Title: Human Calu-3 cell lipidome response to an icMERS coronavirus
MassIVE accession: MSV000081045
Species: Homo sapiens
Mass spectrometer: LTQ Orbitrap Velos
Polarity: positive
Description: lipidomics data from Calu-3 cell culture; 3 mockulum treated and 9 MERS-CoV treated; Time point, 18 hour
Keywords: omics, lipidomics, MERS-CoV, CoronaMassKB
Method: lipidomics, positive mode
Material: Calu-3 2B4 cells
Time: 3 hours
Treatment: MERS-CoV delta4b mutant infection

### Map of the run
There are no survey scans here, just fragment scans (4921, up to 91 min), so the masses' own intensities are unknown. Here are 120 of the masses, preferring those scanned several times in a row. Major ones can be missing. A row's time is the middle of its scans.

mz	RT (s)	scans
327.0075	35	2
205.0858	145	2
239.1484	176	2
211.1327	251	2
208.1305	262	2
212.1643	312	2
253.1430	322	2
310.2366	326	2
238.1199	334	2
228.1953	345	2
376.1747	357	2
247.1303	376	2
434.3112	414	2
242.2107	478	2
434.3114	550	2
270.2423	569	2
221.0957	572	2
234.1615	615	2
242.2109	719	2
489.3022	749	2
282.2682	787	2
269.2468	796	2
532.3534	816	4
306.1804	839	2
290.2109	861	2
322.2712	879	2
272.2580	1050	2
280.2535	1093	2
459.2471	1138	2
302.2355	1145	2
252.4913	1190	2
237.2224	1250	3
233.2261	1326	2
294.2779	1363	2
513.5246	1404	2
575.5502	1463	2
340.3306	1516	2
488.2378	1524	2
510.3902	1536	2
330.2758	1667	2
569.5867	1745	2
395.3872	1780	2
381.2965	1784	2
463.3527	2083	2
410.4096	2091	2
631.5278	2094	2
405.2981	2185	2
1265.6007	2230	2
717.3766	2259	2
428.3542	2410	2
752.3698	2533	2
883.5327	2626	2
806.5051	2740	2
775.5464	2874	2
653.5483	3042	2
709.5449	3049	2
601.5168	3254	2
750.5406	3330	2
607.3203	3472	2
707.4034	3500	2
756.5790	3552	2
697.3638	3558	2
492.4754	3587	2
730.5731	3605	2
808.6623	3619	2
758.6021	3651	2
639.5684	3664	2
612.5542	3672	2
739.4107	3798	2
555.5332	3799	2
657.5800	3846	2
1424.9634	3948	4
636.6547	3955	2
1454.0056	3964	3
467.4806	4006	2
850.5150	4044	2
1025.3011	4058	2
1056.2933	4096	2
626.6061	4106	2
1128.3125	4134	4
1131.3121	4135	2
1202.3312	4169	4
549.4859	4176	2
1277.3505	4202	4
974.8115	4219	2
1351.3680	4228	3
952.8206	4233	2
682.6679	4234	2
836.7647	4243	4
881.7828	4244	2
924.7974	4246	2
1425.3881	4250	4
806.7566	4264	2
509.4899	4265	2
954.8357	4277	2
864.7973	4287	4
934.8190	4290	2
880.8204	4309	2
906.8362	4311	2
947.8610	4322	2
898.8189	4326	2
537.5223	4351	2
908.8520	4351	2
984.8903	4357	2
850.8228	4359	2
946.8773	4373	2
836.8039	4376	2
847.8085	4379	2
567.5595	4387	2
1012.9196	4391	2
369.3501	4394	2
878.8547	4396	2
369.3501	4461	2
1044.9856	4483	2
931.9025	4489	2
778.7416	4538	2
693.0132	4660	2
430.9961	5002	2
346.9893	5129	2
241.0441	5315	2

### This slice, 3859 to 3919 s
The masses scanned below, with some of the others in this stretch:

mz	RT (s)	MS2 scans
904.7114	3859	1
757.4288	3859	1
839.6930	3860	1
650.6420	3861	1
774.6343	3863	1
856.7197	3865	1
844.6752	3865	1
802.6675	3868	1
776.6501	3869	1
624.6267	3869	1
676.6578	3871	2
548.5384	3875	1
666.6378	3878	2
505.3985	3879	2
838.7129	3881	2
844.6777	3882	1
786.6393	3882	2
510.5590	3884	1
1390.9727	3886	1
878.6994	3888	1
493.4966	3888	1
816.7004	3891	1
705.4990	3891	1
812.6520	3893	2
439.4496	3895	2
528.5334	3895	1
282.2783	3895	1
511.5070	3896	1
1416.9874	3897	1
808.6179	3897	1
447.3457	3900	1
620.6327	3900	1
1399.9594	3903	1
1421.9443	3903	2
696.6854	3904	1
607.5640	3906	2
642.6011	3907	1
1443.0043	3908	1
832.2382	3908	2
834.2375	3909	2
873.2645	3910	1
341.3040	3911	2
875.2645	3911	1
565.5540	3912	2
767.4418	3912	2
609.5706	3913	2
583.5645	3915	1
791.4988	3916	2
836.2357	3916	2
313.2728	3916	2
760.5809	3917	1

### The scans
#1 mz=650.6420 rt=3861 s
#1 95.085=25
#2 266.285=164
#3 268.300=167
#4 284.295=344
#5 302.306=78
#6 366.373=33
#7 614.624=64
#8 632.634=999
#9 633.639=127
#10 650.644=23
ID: Tentatively the lipid Cer 42:1;O2 (C42H83NO3, [M+H]+).
Assigned peaks: 650.644 = C42H84NO3+ precursor | 632.634 = C42H82NO2+ (H2O lost) | 614.624 = C42H80NO+ (2 H2O lost) | 302.306 = C18H40NO2+ | 284.295 = C18H38NO+ | 268.300 = C18H38N+ | 266.285 = C18H36N+

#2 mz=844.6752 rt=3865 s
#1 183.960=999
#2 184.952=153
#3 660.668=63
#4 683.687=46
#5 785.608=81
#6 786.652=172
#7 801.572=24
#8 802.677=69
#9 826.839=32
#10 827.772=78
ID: Best ion formula, uncertain: C48H95NO8P+. A better scan would help confirm this. Some main peaks are unassigned, so the spectrum may be mixed.

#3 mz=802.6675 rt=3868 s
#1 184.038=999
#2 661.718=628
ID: Tentatively the lipid PC O-38:1 (C46H92NO7P, [M+H]+). This ion alone may not settle the call.
Assigned peaks: 184.038 = C4H11NO5P+

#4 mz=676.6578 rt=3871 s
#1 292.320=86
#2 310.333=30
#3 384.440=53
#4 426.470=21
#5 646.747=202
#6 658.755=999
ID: Likely inorganic or metal-containing ion. A better scan would help confirm this.

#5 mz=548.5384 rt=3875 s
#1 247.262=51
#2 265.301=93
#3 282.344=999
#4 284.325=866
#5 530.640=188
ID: The ion is C36H70NO2+. A better scan would help confirm this. Some main peaks are unassigned, so the spectrum may be mixed.

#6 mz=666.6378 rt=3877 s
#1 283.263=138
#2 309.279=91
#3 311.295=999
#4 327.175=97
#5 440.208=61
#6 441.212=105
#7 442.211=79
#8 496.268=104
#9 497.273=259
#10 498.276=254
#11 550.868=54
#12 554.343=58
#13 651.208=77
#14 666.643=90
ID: Best ion formula, uncertain: C42H84NO4+.
Assigned peaks: 666.643 = C42H84NO4+ precursor | 311.295 = C20H39O2+ | 309.279 = C20H37O2+ | 283.263 = C18H35O2+

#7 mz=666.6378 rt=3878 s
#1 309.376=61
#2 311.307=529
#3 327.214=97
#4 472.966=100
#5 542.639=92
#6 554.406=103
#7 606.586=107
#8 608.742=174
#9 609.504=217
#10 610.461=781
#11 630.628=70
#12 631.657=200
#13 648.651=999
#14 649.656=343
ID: Best ion formula, uncertain: C42H84NO4+. Some main peaks are unassigned, so the spectrum may be mixed.

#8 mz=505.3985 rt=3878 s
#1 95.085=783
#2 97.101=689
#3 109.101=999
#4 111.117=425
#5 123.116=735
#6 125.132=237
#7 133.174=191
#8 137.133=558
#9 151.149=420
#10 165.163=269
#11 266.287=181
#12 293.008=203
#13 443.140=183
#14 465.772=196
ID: Best ion formula, uncertain: C30H53N2O4+. A better scan would help confirm this.
Assigned peaks: 165.163 = C12H21+ | 151.149 = C11H19+ | 137.133 = C10H17+ | 125.132 = C9H17+ | 123.116 = C9H15+ | 111.117 = C8H15+ | 109.101 = C8H13+ | 97.101 = C7H13+ | 95.085 = C7H11+

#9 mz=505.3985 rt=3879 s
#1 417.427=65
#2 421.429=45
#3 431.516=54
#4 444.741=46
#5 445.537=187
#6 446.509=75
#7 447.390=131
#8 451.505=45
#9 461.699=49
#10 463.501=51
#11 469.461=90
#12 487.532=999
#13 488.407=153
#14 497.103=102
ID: Best ion formula, uncertain: C30H53N2O4+. A better scan would help confirm this.

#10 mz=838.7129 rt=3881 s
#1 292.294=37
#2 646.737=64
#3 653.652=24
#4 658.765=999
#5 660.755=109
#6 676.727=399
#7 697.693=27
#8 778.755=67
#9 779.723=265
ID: The ion is C50H96NO8+. A better scan would help confirm this. Some main peaks are unassigned, so the spectrum may be mixed.

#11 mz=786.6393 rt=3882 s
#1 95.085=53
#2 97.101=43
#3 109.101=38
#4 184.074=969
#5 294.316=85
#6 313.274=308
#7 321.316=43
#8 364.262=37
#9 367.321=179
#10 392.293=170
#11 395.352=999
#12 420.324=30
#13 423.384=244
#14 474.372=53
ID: Tentatively the lipid PE O-40:2 (C45H88NO7P, [M+H]+).
Assigned peaks: 474.372 = C26H53NO4P+ | 423.384 = C27H51O3+ | 395.352 = C25H47O3+ | 392.293 = C20H43NO4P+ | 367.321 = C23H43O3+ | 321.316 = C22H41O+ | 313.274 = C19H37O3+ | 294.316 = C20H40N+ | 184.074 = C5H15NO4P+ | 97.101 = C7H13+ | 95.085 = C7H11+

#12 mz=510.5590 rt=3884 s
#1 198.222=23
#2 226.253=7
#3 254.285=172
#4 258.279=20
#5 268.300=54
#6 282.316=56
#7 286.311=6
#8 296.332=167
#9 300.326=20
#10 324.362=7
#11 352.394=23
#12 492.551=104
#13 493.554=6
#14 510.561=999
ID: C34H72NO+; most likely C34H71NO as [M+H]+. No structure assigned. Class: Organonitrogen compounds.
Assigned peaks: 510.561 = C34H72NO+ precursor | 492.551 = C34H70N+ (H2O lost) | 352.394 = C24H50N+ | 324.362 = C22H46N+ | 300.326 = C19H42NO+ | 296.332 = C20H42N+ | 282.316 = C19H40N+ | 268.300 = C18H38N+ | 258.279 = C16H36NO+ | 254.285 = C17H36N+ | 226.253 = C15H32N+ | 198.222 = C13H28N+

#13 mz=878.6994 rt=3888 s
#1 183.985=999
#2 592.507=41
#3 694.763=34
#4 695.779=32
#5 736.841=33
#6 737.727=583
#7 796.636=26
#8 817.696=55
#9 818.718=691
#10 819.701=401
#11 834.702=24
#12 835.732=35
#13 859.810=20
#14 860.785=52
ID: Best ion formula, uncertain: C52H97NO7P+. A better scan would help confirm this.

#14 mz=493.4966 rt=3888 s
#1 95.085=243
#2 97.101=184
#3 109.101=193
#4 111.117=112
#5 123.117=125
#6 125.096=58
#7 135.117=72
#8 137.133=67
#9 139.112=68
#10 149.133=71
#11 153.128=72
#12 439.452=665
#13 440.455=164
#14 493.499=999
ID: Best ion formula, uncertain: C33H65O2+. A better scan would help confirm this.
Assigned peaks: 493.499 = C33H65O2+ precursor | 439.452 = C29H59O2+ (C4H6 lost) | 153.128 = C10H17O+ | 149.133 = C11H17+ | 139.112 = C9H15O+ | 137.133 = C10H17+ | 135.117 = C10H15+ | 125.096 = C8H13O+ | 123.117 = C9H15+ | 111.117 = C8H15+ | 109.101 = C8H13+ | 97.101 = C7H13+ | 95.085 = C7H11+

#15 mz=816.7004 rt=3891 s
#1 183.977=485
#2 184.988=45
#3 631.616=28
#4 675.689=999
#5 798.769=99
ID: Best ion formula, uncertain: C47H96N2O6P+. The selected precursor is its M+1 isotope peak.

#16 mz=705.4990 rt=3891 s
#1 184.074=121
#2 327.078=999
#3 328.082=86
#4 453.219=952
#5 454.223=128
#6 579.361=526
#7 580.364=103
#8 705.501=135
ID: C45H70O4P+; most likely C45H69O4P as [M+H]+. No structure assigned. Class: Organic phosphoric acids and derivatives.
Candidates for C45H69O4P [M+H]+, with the chance of each: tris(4-nonylphenyl) phosphate, CCCCCCCCCc1ccc(OP(=O)(Oc2ccc(CCCCCCCCC)cc2)Oc2ccc(CCCCCCCCC)cc2)cc1 0.09 | tris(2-nonylphenyl) phosphate, CCCCCCCCCc1ccccc1OP(=O)(Oc1ccccc1CCCCCCCCC)Oc1ccccc1CCCCCCCCC 0.08 | tris[2-(7-methyloctyl)phenyl] phosphate, CC(C)CCCCCCc1ccccc1OP(=O)(Oc1ccccc1CCCCCCC(C)C)Oc1ccccc1CCCCCCC(C)C 0.04 | not listed 0.79
Assigned peaks: 705.501 = C45H70O4P+ precursor | 579.361 = C36H52O4P+ | 453.219 = C27H34O4P+ | 327.078 = C18H16O4P+

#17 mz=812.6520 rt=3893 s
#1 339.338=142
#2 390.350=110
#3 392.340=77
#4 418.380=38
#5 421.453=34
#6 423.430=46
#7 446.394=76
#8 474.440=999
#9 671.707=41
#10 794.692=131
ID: The ion is C47H91NO7P+. A better scan would help confirm this.

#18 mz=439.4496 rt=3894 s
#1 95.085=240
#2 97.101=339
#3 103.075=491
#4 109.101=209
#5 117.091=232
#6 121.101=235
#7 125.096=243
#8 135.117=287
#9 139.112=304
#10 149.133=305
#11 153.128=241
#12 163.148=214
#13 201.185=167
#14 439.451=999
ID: C29H59O2+; most likely C29H58O2 as [M+H]+. No structure assigned. Class: Fatty Acyls.
Candidates for C29H58O2 [M+H]+, with the chance of each: Methyl octacosanoate, CCCCCCCCCCCCCCCCCCCCCCCCCCCC(=O)OC 0.24 | ethyl heptacosanoate, CCCCCCCCCCCCCCCCCCCCCCCCCCC(=O)OCC 0.04 | pentyl tetracosanoate, CCCCCCCCCCCCCCCCCCCCCCCC(=O)OCCCCC 0.04 | not listed 0.68
Assigned peaks: 439.451 = C29H59O2+ precursor | 201.185 = C12H25O2+ | 163.148 = C12H19+ | 153.128 = C10H17O+ | 149.133 = C11H17+ | 139.112 = C9H15O+ | 135.117 = C10H15+ | 125.096 = C8H13O+ | 121.101 = C9H13+ | 117.091 = C6H13O2+ | 109.101 = C8H13+ | 103.075 = C5H11O2+ | 97.101 = C7H13+ | 95.085 = C7H11+

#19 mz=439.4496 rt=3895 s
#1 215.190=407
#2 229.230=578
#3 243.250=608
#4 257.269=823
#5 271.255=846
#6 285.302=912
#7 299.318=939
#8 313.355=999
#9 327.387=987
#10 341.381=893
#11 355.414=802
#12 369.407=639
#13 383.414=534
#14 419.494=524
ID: Best ion formula, uncertain: C29H59O2+. A better scan would help confirm this. Some main peaks are unassigned, so the spectrum may be mixed.

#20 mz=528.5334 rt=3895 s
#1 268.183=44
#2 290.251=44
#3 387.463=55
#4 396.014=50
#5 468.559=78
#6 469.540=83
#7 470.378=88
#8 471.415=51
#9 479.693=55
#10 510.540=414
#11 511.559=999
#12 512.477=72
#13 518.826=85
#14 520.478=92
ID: Best ion formula, uncertain: C33H70NO3+. A better scan would help confirm this. Some main peaks are unassigned, so the spectrum may be mixed.

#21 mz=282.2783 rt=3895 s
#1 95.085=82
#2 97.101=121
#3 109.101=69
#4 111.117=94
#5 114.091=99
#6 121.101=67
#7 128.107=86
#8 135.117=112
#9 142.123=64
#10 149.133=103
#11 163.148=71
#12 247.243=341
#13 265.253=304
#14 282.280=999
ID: Tentatively the lipid FA 18:1 amide (C18H35NO, [M+H]+).
Assigned peaks: 282.280 = C18H36NO+ precursor | 265.253 = C18H33O+ (NH3 lost) | 247.243 = C18H31+ (H2O + NH3 lost) | 149.133 = C11H17+ | 142.123 = C8H16NO+ | 135.117 = C10H15+ | 128.107 = C7H14NO+ | 121.101 = C9H13+ | 114.091 = C6H12NO+ | 111.117 = C8H15+ | 109.101 = C8H13+ | 97.101 = C7H13+ | 95.085 = C7H11+

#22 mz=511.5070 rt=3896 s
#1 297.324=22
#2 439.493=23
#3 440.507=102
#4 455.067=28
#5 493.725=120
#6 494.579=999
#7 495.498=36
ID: The ion is C33H67O3+. A better scan would help confirm this. Some main peaks are unassigned, so the spectrum may be mixed.

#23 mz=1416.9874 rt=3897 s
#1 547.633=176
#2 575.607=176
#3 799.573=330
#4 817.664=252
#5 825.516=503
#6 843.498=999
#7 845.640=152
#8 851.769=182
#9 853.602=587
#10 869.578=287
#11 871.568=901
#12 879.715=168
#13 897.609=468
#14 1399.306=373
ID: Best ion formula, uncertain: C77H144NO17P2+. Some main peaks are unassigned, so the spectrum may be mixed.

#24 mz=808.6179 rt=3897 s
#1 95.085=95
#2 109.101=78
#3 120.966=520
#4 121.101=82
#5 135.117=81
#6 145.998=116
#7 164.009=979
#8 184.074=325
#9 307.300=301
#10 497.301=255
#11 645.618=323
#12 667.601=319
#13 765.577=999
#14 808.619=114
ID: Best ion formula, uncertain: C47H87NO7P+. Class: Glycerophospholipids.
Assigned peaks: 808.619 = C47H87NO7P+ precursor | 765.577 = C45H82O7P+ (C2H5N lost) | 667.601 = C45H79O3+ | 645.618 = C43H81O3+ | 497.301 = C27H46O6P+ | 307.300 = C21H39O+ | 184.074 = C5H15NO4P+ | 135.117 = C10H15+ | 121.101 = C9H13+ | 109.101 = C8H13+ | 95.085 = C7H11+

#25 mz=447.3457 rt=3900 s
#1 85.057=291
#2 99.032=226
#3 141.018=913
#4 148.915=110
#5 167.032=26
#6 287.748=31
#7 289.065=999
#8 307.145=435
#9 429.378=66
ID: Best ion formula, uncertain: C28H47O4+. A better scan would help confirm this. Some main peaks are unassigned, so the spectrum may be mixed.

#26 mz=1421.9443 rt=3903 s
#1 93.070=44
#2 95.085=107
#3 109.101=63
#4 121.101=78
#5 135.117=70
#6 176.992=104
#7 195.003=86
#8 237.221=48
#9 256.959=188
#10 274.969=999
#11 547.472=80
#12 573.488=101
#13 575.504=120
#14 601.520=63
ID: By mass alone: 135.117 C10H15+, 121.101 C9H13+, 109.101 C8H13+, 95.085 C7H11+. No formula scored well. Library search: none.

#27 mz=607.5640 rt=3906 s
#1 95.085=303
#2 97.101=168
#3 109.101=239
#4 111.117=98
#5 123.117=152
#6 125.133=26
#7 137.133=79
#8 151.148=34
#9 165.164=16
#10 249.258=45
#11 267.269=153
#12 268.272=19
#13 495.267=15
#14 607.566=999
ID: The ion is C39H75O4+. Class: Glycerolipids.
Assigned peaks: 607.566 = C39H75O4+ precursor | 267.269 = C18H35O+ | 249.258 = C18H33+ | 165.164 = C12H21+ | 151.148 = C11H19+ | 137.133 = C10H17+ | 125.133 = C9H17+ | 123.117 = C9H15+ | 111.117 = C8H15+ | 109.101 = C8H13+ | 97.101 = C7H13+ | 95.085 = C7H11+

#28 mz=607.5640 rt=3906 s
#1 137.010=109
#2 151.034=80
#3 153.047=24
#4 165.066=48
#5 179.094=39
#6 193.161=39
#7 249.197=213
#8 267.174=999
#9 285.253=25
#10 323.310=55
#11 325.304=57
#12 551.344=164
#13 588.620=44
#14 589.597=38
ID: The ion is C39H75O4+. A better scan would help confirm this.

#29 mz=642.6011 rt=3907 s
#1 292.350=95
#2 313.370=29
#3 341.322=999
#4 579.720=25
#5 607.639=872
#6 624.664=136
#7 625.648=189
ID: Best ion formula, uncertain: C39H80NO5+. A better scan would help confirm this.

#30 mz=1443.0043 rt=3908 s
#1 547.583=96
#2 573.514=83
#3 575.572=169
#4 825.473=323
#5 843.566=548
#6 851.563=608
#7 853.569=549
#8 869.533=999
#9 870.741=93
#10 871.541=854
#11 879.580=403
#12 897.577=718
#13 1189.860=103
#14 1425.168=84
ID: Best ion formula, uncertain: C79H146NO17P2+. A better scan would help confirm this. Some main peaks are unassigned, so the spectrum may be mixed.

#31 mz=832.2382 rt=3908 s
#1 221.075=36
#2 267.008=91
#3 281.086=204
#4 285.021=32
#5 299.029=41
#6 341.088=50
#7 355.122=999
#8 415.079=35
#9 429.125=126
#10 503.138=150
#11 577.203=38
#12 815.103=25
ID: Likely siloxane background ion. A better scan would help confirm this.

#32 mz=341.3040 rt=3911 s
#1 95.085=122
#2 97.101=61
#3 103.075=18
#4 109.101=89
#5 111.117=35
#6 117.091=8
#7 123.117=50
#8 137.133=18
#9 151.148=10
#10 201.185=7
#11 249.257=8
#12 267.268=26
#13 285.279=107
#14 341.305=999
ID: The ion is C21H41O3+. Class: Glycerolipids.
Assigned peaks: 341.305 = C21H41O3+ precursor | 285.279 = C18H37O2+ (C3H4O lost) | 267.268 = C18H35O+ (C3H6O2 lost) | 249.257 = C18H33+ (C3H8O3 lost) | 201.185 = C12H25O2+ | 151.148 = C11H19+ | 137.133 = C10H17+ | 123.117 = C9H15+ | 117.091 = C6H13O2+ | 111.117 = C8H15+ | 109.101 = C8H13+ | 103.075 = C5H11O2+ | 97.101 = C7H13+ | 95.085 = C7H11+

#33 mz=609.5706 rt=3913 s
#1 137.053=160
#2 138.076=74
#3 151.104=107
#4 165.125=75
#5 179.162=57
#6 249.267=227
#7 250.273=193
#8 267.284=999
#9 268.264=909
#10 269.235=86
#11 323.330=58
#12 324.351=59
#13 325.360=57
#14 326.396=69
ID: Best ion formula, uncertain: C39H75O4+. The selected precursor is its M+2 isotope peak.

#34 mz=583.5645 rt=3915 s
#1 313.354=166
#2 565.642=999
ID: Best ion formula, uncertain: C37H75O4+. A better scan would help confirm this. Some main peaks are unassigned, so the spectrum may be mixed.

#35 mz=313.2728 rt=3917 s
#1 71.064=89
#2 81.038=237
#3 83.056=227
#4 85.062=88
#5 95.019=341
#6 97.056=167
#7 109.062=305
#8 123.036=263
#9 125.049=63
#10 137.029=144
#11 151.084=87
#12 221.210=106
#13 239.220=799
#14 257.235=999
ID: Best ion formula, uncertain: C19H37O3+. A better scan would help confirm this. Some main peaks are unassigned, so the spectrum may be mixed.

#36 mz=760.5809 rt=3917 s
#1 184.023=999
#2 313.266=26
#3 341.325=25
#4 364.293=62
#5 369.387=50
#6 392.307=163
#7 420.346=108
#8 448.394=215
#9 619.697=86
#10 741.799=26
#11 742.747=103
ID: Best ion formula, uncertain: C42H83NO8P+. A better scan would help confirm this.

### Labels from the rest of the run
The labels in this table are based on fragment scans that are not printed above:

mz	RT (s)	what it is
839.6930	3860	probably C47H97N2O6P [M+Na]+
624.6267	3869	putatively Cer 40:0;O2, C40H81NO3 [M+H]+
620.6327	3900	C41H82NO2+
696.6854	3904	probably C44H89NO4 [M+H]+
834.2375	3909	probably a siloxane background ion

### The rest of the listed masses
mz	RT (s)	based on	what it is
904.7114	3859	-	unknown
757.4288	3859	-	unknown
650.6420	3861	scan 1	tentatively Cer 42:1;O2, C42H83NO3 [M+H]+
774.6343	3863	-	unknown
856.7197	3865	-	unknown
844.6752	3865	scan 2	tentatively C48H95NO8P+ (the spectrum may be mixed)
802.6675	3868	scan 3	tentatively PC O-38:1, C46H92NO7P [M+H]+
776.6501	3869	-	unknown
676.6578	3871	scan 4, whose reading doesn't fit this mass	unknown
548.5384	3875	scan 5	probably C36H70NO2+ (the spectrum may be mixed)
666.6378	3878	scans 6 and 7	tentatively C42H84NO4+
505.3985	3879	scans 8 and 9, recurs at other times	tentatively C30H53N2O4+ (perhaps background, or a peak's tail)
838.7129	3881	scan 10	probably C50H96NO8+ (the spectrum may be mixed)
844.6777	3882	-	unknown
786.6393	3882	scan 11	tentatively PE O-40:2, C45H88NO7P [M+H]+
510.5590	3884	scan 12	probably C34H71NO [M+H]+
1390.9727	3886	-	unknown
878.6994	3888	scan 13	tentatively C52H97NO7P+
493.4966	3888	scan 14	tentatively C33H65O2+
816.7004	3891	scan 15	perhaps an isotope peak of C47H96N2O6P+
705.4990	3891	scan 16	probably C45H69O4P [M+H]+
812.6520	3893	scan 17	probably C47H91NO7P+
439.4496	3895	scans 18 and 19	probably C29H58O2 [M+H]+
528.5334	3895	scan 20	tentatively C33H70NO3+ (the spectrum may be mixed)
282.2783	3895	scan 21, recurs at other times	tentatively FA 18:1 amide, C18H35NO [M+H]+, usually a lab contaminant (perhaps background, or a peak's tail)
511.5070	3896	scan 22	probably C33H67O3+ (the spectrum may be mixed)
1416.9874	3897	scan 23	tentatively C77H144NO17P2+ (the spectrum may be mixed)
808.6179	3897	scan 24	tentatively C47H87NO7P+
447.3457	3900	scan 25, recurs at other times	tentatively C28H47O4+ (the spectrum may be mixed) (perhaps background, or a peak's tail)
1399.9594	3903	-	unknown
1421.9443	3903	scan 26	unknown
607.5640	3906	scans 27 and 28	C39H75O4+
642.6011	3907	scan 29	tentatively C39H80NO5+
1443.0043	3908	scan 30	tentatively C79H146NO17P2+ (the spectrum may be mixed)
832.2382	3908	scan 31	probably a siloxane background ion
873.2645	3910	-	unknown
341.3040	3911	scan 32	C21H41O3+
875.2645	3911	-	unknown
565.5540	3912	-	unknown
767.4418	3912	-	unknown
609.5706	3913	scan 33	perhaps an isotope peak of C39H75O4+
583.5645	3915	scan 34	tentatively C37H75O4+ (the spectrum may be mixed)
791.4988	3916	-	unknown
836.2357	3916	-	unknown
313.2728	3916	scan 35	tentatively C19H37O3+ (the spectrum may be mixed)
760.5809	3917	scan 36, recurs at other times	tentatively C42H83NO8P+ (perhaps background, or a peak's tail)